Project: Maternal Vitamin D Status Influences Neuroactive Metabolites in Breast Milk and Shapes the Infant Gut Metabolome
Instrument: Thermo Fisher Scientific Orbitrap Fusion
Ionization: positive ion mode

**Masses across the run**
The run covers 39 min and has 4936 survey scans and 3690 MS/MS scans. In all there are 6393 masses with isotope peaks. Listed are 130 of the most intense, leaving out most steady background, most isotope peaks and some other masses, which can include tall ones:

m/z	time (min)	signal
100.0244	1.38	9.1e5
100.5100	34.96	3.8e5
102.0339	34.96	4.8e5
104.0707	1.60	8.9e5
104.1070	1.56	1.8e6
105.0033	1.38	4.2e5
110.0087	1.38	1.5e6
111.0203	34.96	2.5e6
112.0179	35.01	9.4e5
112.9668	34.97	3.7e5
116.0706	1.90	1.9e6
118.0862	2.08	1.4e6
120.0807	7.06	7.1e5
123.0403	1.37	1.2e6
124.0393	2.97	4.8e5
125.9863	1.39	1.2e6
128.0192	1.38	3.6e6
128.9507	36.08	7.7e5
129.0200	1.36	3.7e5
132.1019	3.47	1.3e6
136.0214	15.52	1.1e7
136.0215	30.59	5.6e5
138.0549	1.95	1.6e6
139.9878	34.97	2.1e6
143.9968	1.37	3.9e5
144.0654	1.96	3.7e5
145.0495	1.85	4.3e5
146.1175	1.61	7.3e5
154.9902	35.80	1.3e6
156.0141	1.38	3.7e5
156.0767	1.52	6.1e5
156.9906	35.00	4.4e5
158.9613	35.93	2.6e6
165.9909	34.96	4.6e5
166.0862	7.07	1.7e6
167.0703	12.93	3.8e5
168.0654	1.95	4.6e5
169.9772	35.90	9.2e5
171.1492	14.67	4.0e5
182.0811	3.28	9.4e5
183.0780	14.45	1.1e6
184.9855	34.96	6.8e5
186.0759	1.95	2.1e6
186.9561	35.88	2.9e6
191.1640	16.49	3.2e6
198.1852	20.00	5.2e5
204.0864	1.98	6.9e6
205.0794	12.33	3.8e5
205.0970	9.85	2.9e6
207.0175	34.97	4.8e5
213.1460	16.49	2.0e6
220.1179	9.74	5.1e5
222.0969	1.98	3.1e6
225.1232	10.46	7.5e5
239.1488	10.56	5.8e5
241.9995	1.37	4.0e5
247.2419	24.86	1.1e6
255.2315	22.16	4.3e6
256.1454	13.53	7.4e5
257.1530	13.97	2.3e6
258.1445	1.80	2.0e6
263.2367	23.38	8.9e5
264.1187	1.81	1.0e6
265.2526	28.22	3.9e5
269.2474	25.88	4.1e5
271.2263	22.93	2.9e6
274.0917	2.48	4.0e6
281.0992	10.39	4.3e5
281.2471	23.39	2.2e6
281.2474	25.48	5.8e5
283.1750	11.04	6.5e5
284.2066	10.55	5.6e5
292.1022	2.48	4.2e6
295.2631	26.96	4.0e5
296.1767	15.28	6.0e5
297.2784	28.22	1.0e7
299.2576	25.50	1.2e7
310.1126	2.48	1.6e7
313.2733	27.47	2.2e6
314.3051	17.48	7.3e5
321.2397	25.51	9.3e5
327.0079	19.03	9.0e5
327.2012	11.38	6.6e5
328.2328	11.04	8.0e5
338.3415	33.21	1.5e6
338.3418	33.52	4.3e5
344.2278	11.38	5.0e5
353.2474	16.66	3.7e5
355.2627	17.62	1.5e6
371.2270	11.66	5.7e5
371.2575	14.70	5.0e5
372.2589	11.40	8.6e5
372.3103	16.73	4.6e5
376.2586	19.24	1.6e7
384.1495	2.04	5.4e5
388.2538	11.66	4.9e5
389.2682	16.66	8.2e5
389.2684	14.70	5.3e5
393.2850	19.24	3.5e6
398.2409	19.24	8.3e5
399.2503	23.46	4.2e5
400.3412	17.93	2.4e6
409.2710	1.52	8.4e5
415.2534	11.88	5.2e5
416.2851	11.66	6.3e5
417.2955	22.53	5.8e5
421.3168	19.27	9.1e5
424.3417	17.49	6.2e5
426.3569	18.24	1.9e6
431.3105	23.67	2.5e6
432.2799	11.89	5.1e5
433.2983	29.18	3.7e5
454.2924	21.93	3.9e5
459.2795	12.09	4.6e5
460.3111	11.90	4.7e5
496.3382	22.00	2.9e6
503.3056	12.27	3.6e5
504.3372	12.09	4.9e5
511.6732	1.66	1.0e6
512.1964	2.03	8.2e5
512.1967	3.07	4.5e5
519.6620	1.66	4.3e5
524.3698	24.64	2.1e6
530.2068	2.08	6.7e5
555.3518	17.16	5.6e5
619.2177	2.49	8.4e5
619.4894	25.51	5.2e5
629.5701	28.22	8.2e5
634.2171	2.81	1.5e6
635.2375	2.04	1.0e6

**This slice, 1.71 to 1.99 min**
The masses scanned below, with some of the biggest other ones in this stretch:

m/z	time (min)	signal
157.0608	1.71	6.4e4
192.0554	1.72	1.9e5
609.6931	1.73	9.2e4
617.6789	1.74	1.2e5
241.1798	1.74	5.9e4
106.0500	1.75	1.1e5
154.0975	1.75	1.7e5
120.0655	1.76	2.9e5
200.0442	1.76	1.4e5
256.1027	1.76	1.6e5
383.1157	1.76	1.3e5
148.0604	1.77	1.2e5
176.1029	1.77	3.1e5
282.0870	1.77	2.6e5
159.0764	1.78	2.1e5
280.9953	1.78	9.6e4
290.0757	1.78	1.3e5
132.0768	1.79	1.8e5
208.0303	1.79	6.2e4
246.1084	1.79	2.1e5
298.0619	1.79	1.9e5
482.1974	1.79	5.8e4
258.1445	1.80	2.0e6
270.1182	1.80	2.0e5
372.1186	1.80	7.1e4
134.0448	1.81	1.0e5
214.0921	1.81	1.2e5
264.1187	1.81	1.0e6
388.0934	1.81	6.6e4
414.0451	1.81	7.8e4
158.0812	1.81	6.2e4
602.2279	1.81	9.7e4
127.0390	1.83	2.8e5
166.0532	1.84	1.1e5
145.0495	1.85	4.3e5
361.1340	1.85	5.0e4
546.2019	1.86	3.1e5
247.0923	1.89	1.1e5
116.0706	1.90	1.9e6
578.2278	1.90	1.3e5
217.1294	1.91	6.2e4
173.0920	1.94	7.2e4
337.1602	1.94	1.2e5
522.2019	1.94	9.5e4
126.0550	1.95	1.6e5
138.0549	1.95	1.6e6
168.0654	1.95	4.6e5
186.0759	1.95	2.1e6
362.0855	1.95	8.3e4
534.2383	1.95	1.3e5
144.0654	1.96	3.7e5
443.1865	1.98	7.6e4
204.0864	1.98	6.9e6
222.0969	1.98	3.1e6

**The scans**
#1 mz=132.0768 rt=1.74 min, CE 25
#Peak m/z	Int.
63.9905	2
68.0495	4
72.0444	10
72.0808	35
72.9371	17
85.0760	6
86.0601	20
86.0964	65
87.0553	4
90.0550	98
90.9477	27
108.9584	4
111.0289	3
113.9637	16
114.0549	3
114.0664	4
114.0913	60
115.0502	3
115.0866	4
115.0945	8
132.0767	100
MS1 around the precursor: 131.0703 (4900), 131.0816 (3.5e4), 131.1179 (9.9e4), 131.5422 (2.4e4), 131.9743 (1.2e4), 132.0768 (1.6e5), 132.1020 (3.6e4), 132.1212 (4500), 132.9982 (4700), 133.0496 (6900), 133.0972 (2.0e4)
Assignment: The ion is C4H10N3O2+. This scan alone may not settle the call.

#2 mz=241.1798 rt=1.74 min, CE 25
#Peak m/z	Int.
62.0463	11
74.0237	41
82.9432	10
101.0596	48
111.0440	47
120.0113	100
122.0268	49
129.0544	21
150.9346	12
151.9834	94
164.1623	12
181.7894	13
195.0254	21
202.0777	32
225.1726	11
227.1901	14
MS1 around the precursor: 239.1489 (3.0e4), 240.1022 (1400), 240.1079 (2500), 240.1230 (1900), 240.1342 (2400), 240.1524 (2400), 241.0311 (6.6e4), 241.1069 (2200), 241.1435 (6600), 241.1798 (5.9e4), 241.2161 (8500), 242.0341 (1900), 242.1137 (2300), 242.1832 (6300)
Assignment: The ion is C14H25O3+. Another ion of the same compound would help confirm this. Much of the strong signal is not assigned to this ion. The spectrum may be mixed.

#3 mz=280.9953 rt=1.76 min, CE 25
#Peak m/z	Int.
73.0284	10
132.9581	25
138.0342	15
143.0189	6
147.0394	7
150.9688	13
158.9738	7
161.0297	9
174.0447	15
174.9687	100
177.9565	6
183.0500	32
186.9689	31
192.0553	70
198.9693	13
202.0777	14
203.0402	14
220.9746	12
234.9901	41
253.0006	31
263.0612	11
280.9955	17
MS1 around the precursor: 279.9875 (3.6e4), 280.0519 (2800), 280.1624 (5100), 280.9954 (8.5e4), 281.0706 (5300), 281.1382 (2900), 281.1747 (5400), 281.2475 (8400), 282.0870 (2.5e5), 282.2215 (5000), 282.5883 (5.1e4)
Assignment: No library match. No confident formula. Precursor loses CO to 253.0006, CH2O2 to 234.9901, C2H4O2 to 220.9746. Fragments with one fitting formula: 73.0284 C3H5O2+.

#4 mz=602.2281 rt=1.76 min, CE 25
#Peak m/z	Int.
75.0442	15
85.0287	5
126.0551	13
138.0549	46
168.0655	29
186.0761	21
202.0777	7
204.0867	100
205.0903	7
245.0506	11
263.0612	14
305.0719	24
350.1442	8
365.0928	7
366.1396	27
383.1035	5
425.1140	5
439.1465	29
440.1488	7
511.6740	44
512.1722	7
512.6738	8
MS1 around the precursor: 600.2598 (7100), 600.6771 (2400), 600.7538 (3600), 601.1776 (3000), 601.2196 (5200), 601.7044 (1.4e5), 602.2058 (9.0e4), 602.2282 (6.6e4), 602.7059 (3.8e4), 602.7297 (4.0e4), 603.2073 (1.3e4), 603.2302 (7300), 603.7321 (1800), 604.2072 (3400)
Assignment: The ion is C23H40NO17+. Estimated probability 0.97. Likely class: Organooxygen compounds.
Peak formulas, by exact mass:
439.1465: C20H25NO10+•
425.1140: C12H25O16+
383.1035: C10H23O15+
366.1396: C14H24NO10+
365.0928: C10H21O14+
350.1442: C14H24NO9+
305.0719: C8H17O12+
263.0612: C6H15O11+
245.0506: C6H13O10+
204.0867: C8H14NO5+
186.0761: C8H12NO4+
168.0655: C8H10NO3+
138.0549: C7H8NO2+
126.0551: C6H8NO2+
85.0287: C4H5O2+
75.0442: C3H7O2+

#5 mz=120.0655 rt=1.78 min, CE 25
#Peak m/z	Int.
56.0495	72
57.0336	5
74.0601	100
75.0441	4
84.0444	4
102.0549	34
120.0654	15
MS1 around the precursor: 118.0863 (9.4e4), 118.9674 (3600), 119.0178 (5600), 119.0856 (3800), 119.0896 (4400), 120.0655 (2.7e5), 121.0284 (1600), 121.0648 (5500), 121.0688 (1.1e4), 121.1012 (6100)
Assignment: Ion C4H10NO3+, likely [M+H]+ of C4H9NO3; structure open. Estimated probability 1.00. Likely class: Carboxylic acids and derivatives.
Peak formulas, by exact mass:
120.0654: precursor
102.0549: C4H8NO2+ (H2O lost)
84.0444: C4H6NO+ (2 H2O lost)
74.0601: C3H8NO+ (CH2O2 lost)
57.0336: C3H5O+ (CH5NO2 lost)
56.0495: C3H6N+ (CH2O2 + H2O lost)
Ranked candidates for C4H9NO3 [M+H]+:
threonine, CC(O)C(N)C(=O)O: 0.16
none of these: 0.84

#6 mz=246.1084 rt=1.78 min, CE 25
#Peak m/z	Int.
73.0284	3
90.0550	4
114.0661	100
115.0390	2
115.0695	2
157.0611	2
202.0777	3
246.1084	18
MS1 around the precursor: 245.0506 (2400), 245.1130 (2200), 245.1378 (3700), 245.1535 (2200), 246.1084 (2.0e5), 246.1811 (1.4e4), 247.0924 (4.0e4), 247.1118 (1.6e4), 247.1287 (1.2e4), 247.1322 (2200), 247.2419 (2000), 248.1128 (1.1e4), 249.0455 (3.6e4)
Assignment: Ion C9H16N3O5+, likely [M+H]+ of C9H15N3O5; structure open. Estimated probability 0.87.
Peak formulas, by exact mass:
246.1084: precursor
114.0661: C4H8N3O+

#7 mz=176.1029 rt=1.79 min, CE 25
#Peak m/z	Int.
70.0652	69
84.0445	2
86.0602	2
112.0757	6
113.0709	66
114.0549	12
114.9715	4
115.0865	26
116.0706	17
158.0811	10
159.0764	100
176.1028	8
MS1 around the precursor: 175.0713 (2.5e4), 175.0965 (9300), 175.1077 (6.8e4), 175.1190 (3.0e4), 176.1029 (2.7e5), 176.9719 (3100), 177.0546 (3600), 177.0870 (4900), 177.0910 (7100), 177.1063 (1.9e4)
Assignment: Neutral formula C6H13N3O3 ([M+H]+); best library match Citrulline, SMILES N=C(O)NCCCC(N)C(=O)O. Class: Organic acids and derivatives / Carboxylic acids and derivatives.
Peak formulas, by exact mass:
176.1028: precursor
159.0764: C6H11N2O3+ (NH3 lost)
116.0706: C5H10NO2+ (piece *CCCC(N)C(=O)O)
115.0865: C5H11N2O+ (CH3NO2 lost)
114.0549: C5H8NO2+ (CH6N2O lost)
113.0709: C5H9N2O+ (CH5NO2 lost)
86.0602: C4H8NO+ (C2H6N2O2 lost)
70.0652: C4H8N+

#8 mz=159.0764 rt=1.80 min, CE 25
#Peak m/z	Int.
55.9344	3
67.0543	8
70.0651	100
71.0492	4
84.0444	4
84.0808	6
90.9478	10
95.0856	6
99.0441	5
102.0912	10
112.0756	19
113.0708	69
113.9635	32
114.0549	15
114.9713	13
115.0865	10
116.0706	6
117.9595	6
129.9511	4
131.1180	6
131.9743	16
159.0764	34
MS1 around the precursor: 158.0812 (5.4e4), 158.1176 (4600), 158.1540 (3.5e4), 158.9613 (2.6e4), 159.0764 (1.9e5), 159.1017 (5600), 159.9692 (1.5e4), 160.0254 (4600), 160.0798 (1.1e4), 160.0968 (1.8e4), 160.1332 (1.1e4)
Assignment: Comes out with scan 7, and together they fit one molecule, C6H13N3O3, as [M+H]+ there and [M+H-NH3]+ here. So this ion is probably C6H11N2O3+.
Peak formulas, by exact mass:
159.0764: precursor
116.0706: C5H10NO2+ (HNCO lost)
115.0865: C5H11N2O+ (CO2 lost)
114.0549: C5H8NO2+ (CH3NO lost)
113.0708: C5H9N2O+ (CH2O2 lost)
99.0441: C5H7O2+ (CH4N2O lost)
84.0808: C5H10N+ (CHNO3 lost)
71.0492: C4H7O+ (C2H4N2O2 lost)
70.0651: C4H8N+ (C2H3NO3 lost)
67.0543: C5H7+ (CH4N2O3 lost)

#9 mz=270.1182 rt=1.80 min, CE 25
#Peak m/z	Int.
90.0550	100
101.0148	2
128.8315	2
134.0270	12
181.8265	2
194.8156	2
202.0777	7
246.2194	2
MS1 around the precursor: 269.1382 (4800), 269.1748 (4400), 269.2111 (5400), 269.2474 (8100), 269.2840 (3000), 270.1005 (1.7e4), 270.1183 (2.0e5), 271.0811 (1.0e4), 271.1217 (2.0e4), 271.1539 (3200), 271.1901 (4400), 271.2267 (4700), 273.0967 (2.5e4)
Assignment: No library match. Candidate ion formulas, none certain: C9H20NO8+, score 0.52. Precursor loses C6H12O6 to 90.0550. Fragments with one fitting formula: 90.0550 C3H8NO2+.

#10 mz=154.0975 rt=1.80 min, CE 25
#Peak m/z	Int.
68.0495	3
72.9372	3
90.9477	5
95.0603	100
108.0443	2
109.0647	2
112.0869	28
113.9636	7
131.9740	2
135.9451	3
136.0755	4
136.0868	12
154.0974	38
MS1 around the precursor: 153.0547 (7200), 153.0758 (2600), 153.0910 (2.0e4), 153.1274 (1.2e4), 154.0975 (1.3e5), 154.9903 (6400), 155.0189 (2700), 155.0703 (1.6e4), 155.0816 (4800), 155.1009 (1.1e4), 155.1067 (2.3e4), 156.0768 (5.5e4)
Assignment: Neutral formula C7H11N3O ([M+H]+); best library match N-Acetylhistamine, SMILES CC(O)=NCCc1cnc[nH]1. (Organic acids and derivatives / Carboxylic acids and derivatives).
Peak formulas, by exact mass:
154.0974: precursor
136.0868: C7H10N3+ (H2O lost)
112.0869: C5H10N3+ (C2H2O lost)
95.0603: C5H7N2+ (piece *CCc1cnc[nH]1)
68.0495: C4H6N+ (C3H6N2O lost)

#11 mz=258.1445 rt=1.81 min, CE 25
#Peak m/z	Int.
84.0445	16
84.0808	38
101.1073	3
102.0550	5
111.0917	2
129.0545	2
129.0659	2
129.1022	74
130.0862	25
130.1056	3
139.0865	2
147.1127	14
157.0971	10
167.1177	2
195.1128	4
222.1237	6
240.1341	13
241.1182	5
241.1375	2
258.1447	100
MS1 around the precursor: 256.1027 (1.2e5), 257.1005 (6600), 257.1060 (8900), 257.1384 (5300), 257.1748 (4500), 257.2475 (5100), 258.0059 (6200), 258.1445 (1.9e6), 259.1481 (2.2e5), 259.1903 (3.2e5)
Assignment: The ion is C11H20N3O4+. Estimated probability 1.00. Likely class: Carboxylic acids and derivatives.
Peak formulas, by exact mass:
258.1447: precursor
241.1182: C11H17N2O4+ (NH3 lost)
240.1341: C11H18N3O3+ (H2O lost)
222.1237: C11H16N3O2+ (2 H2O lost)
195.1128: C10H15N2O2+ (CH5NO2 lost)
157.0971: C7H13N2O2+
147.1127: C6H15N2O2+
130.0862: C6H12NO2+
129.1022: C6H13N2O+
102.0550: C4H8NO2+
84.0808: C5H10N+
84.0445: C4H6NO+

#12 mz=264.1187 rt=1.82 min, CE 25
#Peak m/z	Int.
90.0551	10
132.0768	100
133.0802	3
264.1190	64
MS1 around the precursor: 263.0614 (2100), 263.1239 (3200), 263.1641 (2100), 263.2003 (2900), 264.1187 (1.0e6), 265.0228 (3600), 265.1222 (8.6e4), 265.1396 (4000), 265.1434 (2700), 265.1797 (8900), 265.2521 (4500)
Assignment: [M+H]+ of C9H17N3O6; best candidate, uncertain: Creatine riboside, CN(CC(=O)O)C(N)=NC1OC(CO)C(O)C1O. Estimated probability 0.50. Likely class: Carboxylic acids and derivatives.
Peak formulas, by exact mass:
264.1190: precursor
132.0768: C4H10N3O2+
90.0551: C3H8NO2+
Ranked candidates for C9H17N3O6 [M+H]+:
Creatine riboside, CN(CC(=O)O)C(N)=NC1OC(CO)C(O)C1O: 0.50
CN(CC(=O)OC1OCC(O)C(O)C1O)C(=N)N (in silico): 0.03
none of these: 0.47

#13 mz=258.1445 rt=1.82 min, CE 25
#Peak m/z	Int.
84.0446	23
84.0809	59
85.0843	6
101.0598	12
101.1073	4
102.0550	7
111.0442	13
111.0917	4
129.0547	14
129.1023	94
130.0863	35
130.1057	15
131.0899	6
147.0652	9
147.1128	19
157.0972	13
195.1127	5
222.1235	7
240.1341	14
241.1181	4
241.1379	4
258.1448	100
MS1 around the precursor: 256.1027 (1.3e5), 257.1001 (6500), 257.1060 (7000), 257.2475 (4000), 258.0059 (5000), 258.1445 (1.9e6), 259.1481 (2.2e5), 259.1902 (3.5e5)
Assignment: The ion is C11H20N3O4+. Estimated probability 1.00. Likely class: Carboxylic acids and derivatives.
Peak formulas, by exact mass:
258.1448: precursor
241.1181: C11H17N2O4+ (NH3 lost)
240.1341: C11H18N3O3+ (H2O lost)
222.1235: C11H16N3O2+ (2 H2O lost)
195.1127: C10H15N2O2+ (CH5NO2 lost)
157.0972: C7H13N2O2+
147.1128: C6H15N2O2+
147.0652: C6H11O4+
130.0863: C6H12NO2+
129.1023: C6H13N2O+
129.0547: C6H9O3+
111.0442: C6H7O2+
102.0550: C4H8NO2+
101.1073: C5H13N2+
101.0598: C5H9O2+
84.0809: C5H10N+
84.0446: C4H6NO+

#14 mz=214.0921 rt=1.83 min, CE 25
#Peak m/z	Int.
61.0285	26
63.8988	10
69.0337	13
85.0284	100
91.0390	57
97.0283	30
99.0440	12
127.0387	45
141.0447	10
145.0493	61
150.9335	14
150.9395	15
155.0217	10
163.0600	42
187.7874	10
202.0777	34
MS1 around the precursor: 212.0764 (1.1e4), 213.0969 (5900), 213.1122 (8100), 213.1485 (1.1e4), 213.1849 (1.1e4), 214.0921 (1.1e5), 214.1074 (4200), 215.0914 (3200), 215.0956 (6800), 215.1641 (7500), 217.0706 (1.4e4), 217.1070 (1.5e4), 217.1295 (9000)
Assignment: Ion C6H16NO7+, likely [M+NH4]+ of C6H12O7; structure open. Estimated probability 0.83. Likely class: Organooxygen compounds.
Peak formulas, by exact mass:
99.0440: C5H7O2+
97.0283: C5H5O2+
91.0390: C3H7O3+
85.0284: C4H5O2+
69.0337: C4H5O+
61.0285: C2H5O2+
Ranked candidates for C6H12O7 [M+NH4]+:
2-hydroperoxy-6-(hydroxymethyl)oxane-3,4,5-triol, OCC1OC(OO)C(O)C(O)C1O: 0.45
6-(hydroperoxymethyl)oxane-2,3,4,5-tetrol, OOCC1OC(O)C(O)C(O)C1O: 0.05
none of these: 0.50

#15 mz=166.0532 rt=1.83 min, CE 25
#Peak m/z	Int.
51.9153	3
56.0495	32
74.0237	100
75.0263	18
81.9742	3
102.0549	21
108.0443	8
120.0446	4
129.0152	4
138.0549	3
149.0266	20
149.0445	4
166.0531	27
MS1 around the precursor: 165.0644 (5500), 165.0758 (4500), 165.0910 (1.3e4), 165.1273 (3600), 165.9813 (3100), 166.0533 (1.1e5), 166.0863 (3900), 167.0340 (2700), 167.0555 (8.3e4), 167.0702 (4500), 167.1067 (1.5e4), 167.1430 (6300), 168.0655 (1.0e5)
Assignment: [M+H]+ of Methionine sulfoxide (C5H11NO3S); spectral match. C(N)(CC[S+](C)[O-])C(=O)O. (Organic acids and derivatives > Carboxylic acids and derivatives).
Peak formulas, by exact mass:
166.0531: precursor
149.0266: C5H9O3S+ (NH3 lost)
102.0549: C4H8NO2+ (piece *CCC(N)C(=O)O)
74.0237: C2H4NO2+ (C3H8OS lost)
56.0495: C3H6N+

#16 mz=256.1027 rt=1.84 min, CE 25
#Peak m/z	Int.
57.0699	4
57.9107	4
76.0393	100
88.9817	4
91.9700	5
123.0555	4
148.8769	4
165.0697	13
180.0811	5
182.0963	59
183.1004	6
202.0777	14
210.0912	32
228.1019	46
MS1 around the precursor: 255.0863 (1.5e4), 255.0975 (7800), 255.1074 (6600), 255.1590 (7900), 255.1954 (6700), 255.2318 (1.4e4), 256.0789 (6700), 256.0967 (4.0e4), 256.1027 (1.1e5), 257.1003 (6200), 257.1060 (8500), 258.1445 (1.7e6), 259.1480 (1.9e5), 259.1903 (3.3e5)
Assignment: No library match. No confident formula. Precursor loses C6H12O6 to 76.0393. Fragments with one fitting formula: 76.0393 C2H6NO2+.

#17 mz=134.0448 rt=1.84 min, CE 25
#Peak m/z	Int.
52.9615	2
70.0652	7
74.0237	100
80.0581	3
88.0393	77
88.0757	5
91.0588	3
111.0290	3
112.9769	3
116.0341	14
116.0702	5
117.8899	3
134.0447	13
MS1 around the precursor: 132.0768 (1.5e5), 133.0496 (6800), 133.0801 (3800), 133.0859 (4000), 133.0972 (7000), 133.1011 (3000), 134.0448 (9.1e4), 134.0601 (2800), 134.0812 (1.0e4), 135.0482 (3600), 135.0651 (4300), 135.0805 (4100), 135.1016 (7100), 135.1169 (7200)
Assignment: Aspartic acid, NC(CC(=O)O)C(=O)O; C4H7NO4, [M+H]+. No standard was run. Estimated probability 0.96. Likely class: Carboxylic acids and derivatives.
Peak formulas, by exact mass:
134.0447: precursor
116.0341: C4H6NO3+ (H2O lost)
88.0393: C3H6NO2+ (CH2O2 lost)
74.0237: C2H4NO2+ (C2H4O2 lost)
Ranked candidates for C4H7NO4 [M+H]+:
Aspartic acid, NC(CC(=O)O)C(=O)O: 0.96
none of these: 0.04

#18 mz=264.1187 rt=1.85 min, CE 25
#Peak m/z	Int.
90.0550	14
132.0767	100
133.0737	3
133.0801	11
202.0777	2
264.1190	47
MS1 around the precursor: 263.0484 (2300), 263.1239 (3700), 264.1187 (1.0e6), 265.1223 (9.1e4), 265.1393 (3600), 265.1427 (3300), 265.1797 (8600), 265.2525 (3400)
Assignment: Ion C9H18N3O6+, likely [M+H]+ of C9H17N3O6; structure open. Estimated probability 0.92. Likely class: Carboxylic acids and derivatives.
Peak formulas, by exact mass:
264.1190: precursor
132.0767: C4H10N3O2+
90.0550: C3H8NO2+
Ranked candidates for C9H17N3O6 [M+H]+:
Creatine riboside, CN(CC(=O)O)C(N)=NC1OC(CO)C(O)C1O: 0.50
CN(CC(=O)OC1OCC(O)C(O)C1O)C(=N)N (in silico): 0.03
none of these: 0.47

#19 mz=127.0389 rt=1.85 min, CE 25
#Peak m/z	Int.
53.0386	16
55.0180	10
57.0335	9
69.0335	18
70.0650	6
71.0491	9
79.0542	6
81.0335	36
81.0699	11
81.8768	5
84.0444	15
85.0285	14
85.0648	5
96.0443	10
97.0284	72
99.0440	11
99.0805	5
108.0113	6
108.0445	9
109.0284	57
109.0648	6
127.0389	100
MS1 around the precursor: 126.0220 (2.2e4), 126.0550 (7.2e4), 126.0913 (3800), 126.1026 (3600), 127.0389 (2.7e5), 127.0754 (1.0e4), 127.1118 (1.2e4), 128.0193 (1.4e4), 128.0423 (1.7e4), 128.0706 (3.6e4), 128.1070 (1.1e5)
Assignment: The ion is C6H7O3+. Possibly formed in the source. Estimated probability 1.00.
Peak formulas, by exact mass:
127.0389: precursor
109.0284: C6H5O2+ (H2O lost)
99.0440: C5H7O2+ (CO lost)
97.0284: C5H5O2+ (CH2O lost)
85.0285: C4H5O2+ (C2H2O lost)
81.0335: C5H5O+ (CH2O2 lost)
71.0491: C4H7O+ (C2O2 lost)
69.0335: C4H5O+ (C2H2O2 lost)
57.0335: C3H5O+ (C3H2O2 lost)
55.0180: C3H3O+ (C3H4O2 lost)
53.0386: C4H5+ (C2H2O3 lost)

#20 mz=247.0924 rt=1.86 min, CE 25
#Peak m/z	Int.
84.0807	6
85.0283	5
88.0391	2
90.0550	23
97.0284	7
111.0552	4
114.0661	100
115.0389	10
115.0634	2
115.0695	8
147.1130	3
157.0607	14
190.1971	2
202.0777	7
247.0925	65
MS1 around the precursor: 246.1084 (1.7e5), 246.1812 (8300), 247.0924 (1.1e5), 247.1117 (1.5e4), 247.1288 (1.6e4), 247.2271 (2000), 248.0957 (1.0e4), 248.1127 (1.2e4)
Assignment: Best ion formula, uncertain: C9H15N2O6+. Another ion of the same compound would help confirm this.

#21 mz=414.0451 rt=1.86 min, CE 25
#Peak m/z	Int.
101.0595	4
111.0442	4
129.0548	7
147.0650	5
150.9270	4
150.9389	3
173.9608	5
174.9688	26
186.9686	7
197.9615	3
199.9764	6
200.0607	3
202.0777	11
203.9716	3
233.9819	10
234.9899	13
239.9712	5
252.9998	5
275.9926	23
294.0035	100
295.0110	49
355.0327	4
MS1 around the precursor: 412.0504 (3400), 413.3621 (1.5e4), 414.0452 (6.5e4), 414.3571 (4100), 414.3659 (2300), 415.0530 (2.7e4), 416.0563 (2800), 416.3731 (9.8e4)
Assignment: Reads as inorganic or metal-containing ion. Estimated probability 0.80.

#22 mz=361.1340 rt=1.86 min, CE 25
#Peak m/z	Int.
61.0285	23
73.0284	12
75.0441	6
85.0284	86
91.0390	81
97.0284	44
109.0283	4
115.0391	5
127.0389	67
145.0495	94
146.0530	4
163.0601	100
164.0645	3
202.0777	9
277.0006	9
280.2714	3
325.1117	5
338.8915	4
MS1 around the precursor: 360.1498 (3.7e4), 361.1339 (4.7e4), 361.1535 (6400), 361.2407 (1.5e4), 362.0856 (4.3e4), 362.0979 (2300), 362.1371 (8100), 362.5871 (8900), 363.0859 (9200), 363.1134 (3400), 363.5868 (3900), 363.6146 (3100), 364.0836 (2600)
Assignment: The ion is C12H25O12+. Estimated probability 0.97. Likely class: Fatty Acyls.
Peak formulas, by exact mass:
325.1117: C12H21O10+ (2 H2O lost)
163.0601: C6H11O5+
145.0495: C6H9O4+
127.0389: C6H7O3+
115.0391: C5H7O3+
109.0283: C6H5O2+
97.0284: C5H5O2+
91.0390: C3H7O3+
85.0284: C4H5O2+
75.0441: C3H7O2+
73.0284: C3H5O2+
61.0285: C2H5O2+

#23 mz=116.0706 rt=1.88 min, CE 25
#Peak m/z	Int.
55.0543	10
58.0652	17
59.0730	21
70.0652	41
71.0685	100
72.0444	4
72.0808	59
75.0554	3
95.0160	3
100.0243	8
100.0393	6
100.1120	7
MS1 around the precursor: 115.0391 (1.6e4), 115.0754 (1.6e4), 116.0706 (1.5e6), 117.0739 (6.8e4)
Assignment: Ion C5H10NO2+, likely [M+H]+ of C5H9NO2; structure open. Estimated probability 0.88.
Peak formulas, by exact mass:
100.0393: C4H6NO2+ (CH4 lost)
72.0808: C4H10N+ (CO2 lost)
70.0652: C4H8N+ (CH2O2 lost)
58.0652: C3H8N+ (C2H2O2 lost)
55.0543: C4H7+ (CH3NO2 lost)
Ranked candidates for C5H9NO2 [M+H]+:
2-(prop-1-enylamino)acetic acid, CC=CNCC(=O)O: 0.39
2-(prop-1-en-2-ylamino)acetic acid, C=C(C)NCC(=O)O: 0.13
2,2-dimethyl-1,3-oxazolidin-5-one, CC1(C)NCC(=O)O1: 0.05
prop-2-enyl 2-aminoacetate, C=CCOC(=O)CN: 0.04
none of these: 0.39

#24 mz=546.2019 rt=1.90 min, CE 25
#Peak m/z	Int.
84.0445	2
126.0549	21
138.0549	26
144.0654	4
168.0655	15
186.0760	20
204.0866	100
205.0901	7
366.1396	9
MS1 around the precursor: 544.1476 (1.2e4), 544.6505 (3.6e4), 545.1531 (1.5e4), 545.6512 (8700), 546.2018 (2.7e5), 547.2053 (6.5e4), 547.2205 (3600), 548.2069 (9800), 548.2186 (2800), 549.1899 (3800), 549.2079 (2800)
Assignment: Tentatively beta-Galp-(1->4)-Glcp-(1->3)-GalpNAc, CC(=O)NC1C(O)OC(CO)C(O)C1OC1OC(CO)C(OC2OC(CO)C(O)C(O)C2O)C(O)C1O or a related isomer (C20H35NO16, [M+H]+). Estimated probability 0.52. Likely class: Organooxygen compounds.
Peak formulas, by exact mass:
366.1396: C14H24NO10+
204.0866: C8H14NO5+
186.0760: C8H12NO4+
168.0655: C8H10NO3+
144.0654: C6H10NO3+
138.0549: C7H8NO2+
126.0549: C6H8NO2+

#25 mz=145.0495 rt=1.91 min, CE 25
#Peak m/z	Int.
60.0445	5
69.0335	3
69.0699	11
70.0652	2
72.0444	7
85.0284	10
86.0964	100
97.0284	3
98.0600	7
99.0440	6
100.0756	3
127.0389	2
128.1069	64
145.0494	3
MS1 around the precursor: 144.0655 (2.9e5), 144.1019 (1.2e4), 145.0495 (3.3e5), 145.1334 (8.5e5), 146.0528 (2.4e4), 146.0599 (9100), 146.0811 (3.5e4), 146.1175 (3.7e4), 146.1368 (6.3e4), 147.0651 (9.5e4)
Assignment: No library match. No confident formula. Fragments with one fitting formula: 99.0440 C5H7O2+, 85.0284 C4H5O2+, 72.0444 C3H6NO+, 69.0699 C5H9+. The spectrum may be mixed.

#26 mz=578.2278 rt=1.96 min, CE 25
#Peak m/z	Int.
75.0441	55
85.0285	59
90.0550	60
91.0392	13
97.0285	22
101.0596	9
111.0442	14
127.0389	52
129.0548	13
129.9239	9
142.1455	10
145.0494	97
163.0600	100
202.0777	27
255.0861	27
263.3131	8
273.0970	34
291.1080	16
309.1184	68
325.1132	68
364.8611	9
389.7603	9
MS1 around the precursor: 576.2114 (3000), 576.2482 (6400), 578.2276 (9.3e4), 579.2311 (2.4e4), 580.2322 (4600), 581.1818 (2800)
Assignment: Best ion formula, uncertain: C21H40NO17+. Estimated probability 0.70.
Peak formulas, by exact mass:
325.1132: C12H21O10+
309.1184: C12H21O9+
291.1080: C12H19O8+
273.0970: C12H17O7+
255.0861: C12H15O6+
163.0600: C6H11O5+
145.0494: C6H9O4+
129.0548: C6H9O3+
127.0389: C6H7O3+
111.0442: C6H7O2+
101.0596: C5H9O2+
97.0285: C5H5O2+
91.0392: C3H7O3+
85.0285: C4H5O2+
75.0441: C3H7O2+

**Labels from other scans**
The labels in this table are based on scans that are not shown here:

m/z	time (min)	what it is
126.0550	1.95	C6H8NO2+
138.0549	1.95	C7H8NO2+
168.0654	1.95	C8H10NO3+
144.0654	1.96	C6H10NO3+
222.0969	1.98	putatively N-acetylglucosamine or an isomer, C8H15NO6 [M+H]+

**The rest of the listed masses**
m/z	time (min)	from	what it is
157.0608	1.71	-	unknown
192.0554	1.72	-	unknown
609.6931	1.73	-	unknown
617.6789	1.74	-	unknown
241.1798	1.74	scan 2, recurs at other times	probably C14H25O3+ (the spectrum may be mixed) (perhaps background, or a peak's tail)
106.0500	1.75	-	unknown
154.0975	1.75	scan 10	putatively N-Acetylhistamine, C7H11N3O [M+H]+
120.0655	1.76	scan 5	probably C4H9NO3 [M+H]+
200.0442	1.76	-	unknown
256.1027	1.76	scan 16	unknown
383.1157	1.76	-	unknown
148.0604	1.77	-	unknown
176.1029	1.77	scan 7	putatively Citrulline, C6H13N3O3 [M+H]+
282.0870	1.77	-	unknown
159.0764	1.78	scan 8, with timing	probably [M+H-NH3]+ of the molecule that gives 176.1029 (putatively Citrulline)
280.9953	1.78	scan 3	unknown
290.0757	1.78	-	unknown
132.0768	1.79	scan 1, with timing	C4H10N3O2+, probably an in-source fragment of the molecule that gives 264.1187 (tentatively Creatine riboside)
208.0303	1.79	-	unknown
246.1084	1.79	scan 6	probably C9H15N3O5 [M+H]+
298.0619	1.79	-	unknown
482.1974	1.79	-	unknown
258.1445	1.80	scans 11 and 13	C11H20N3O4+
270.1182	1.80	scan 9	unknown
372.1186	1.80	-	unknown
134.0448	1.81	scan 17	Aspartic acid, C4H7NO4 [M+H]+
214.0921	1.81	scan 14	probably C6H12O7 [M+NH4]+
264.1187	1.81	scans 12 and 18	tentatively Creatine riboside, C9H17N3O6 [M+H]+
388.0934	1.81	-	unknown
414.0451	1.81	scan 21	probably an inorganic or metal-containing ion
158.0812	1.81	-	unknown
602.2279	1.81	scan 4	C23H40NO17+
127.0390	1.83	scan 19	C6H7O3+
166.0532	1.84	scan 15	putatively Methionine sulfoxide, C5H11NO3S [M+H]+
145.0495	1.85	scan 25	unknown
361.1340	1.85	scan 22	C12H25O12+
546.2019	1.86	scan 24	tentatively beta-Galp-(1->4)-Glcp-(1->3)-GalpNAc or an isomer, C20H35NO16 [M+H]+
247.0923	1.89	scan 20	tentatively C9H15N2O6+
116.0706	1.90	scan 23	probably C5H9NO2 [M+H]+
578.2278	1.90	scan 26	tentatively C21H40NO17+
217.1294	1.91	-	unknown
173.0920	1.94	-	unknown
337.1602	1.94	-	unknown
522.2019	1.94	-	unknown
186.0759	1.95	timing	probably [M+H-2H2O]+ of the molecule that gives 222.0969 (putatively N-acetylglucosamine or an isomer)
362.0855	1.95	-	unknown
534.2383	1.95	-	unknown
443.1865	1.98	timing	probably [2M+H]+ of the molecule that gives 222.0969 (putatively N-acetylglucosamine or an isomer)
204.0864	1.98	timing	probably [M+H-H2O]+ of the molecule that gives 222.0969 (putatively N-acetylglucosamine or an isomer)

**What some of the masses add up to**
- At 1.77 min, 2 masses probably come from one molecule, putatively Citrulline (C6H13N3O3): 176.1029 [M+H]+ and 159.0764 [M+H-NH3]+.
- At 1.81 min, 2 masses probably come from one molecule, tentatively Creatine riboside (C9H17N3O6): 264.1187 [M+H]+ and 132.0768 fragment.
- At 1.98 min, 4 masses probably come from one molecule, putatively N-acetylglucosamine or an isomer (C8H15NO6): 222.0969 [M+H]+, 204.0864 [M+H-H2O]+, 186.0759 [M+H-2H2O]+ and 443.1865 [2M+H]+.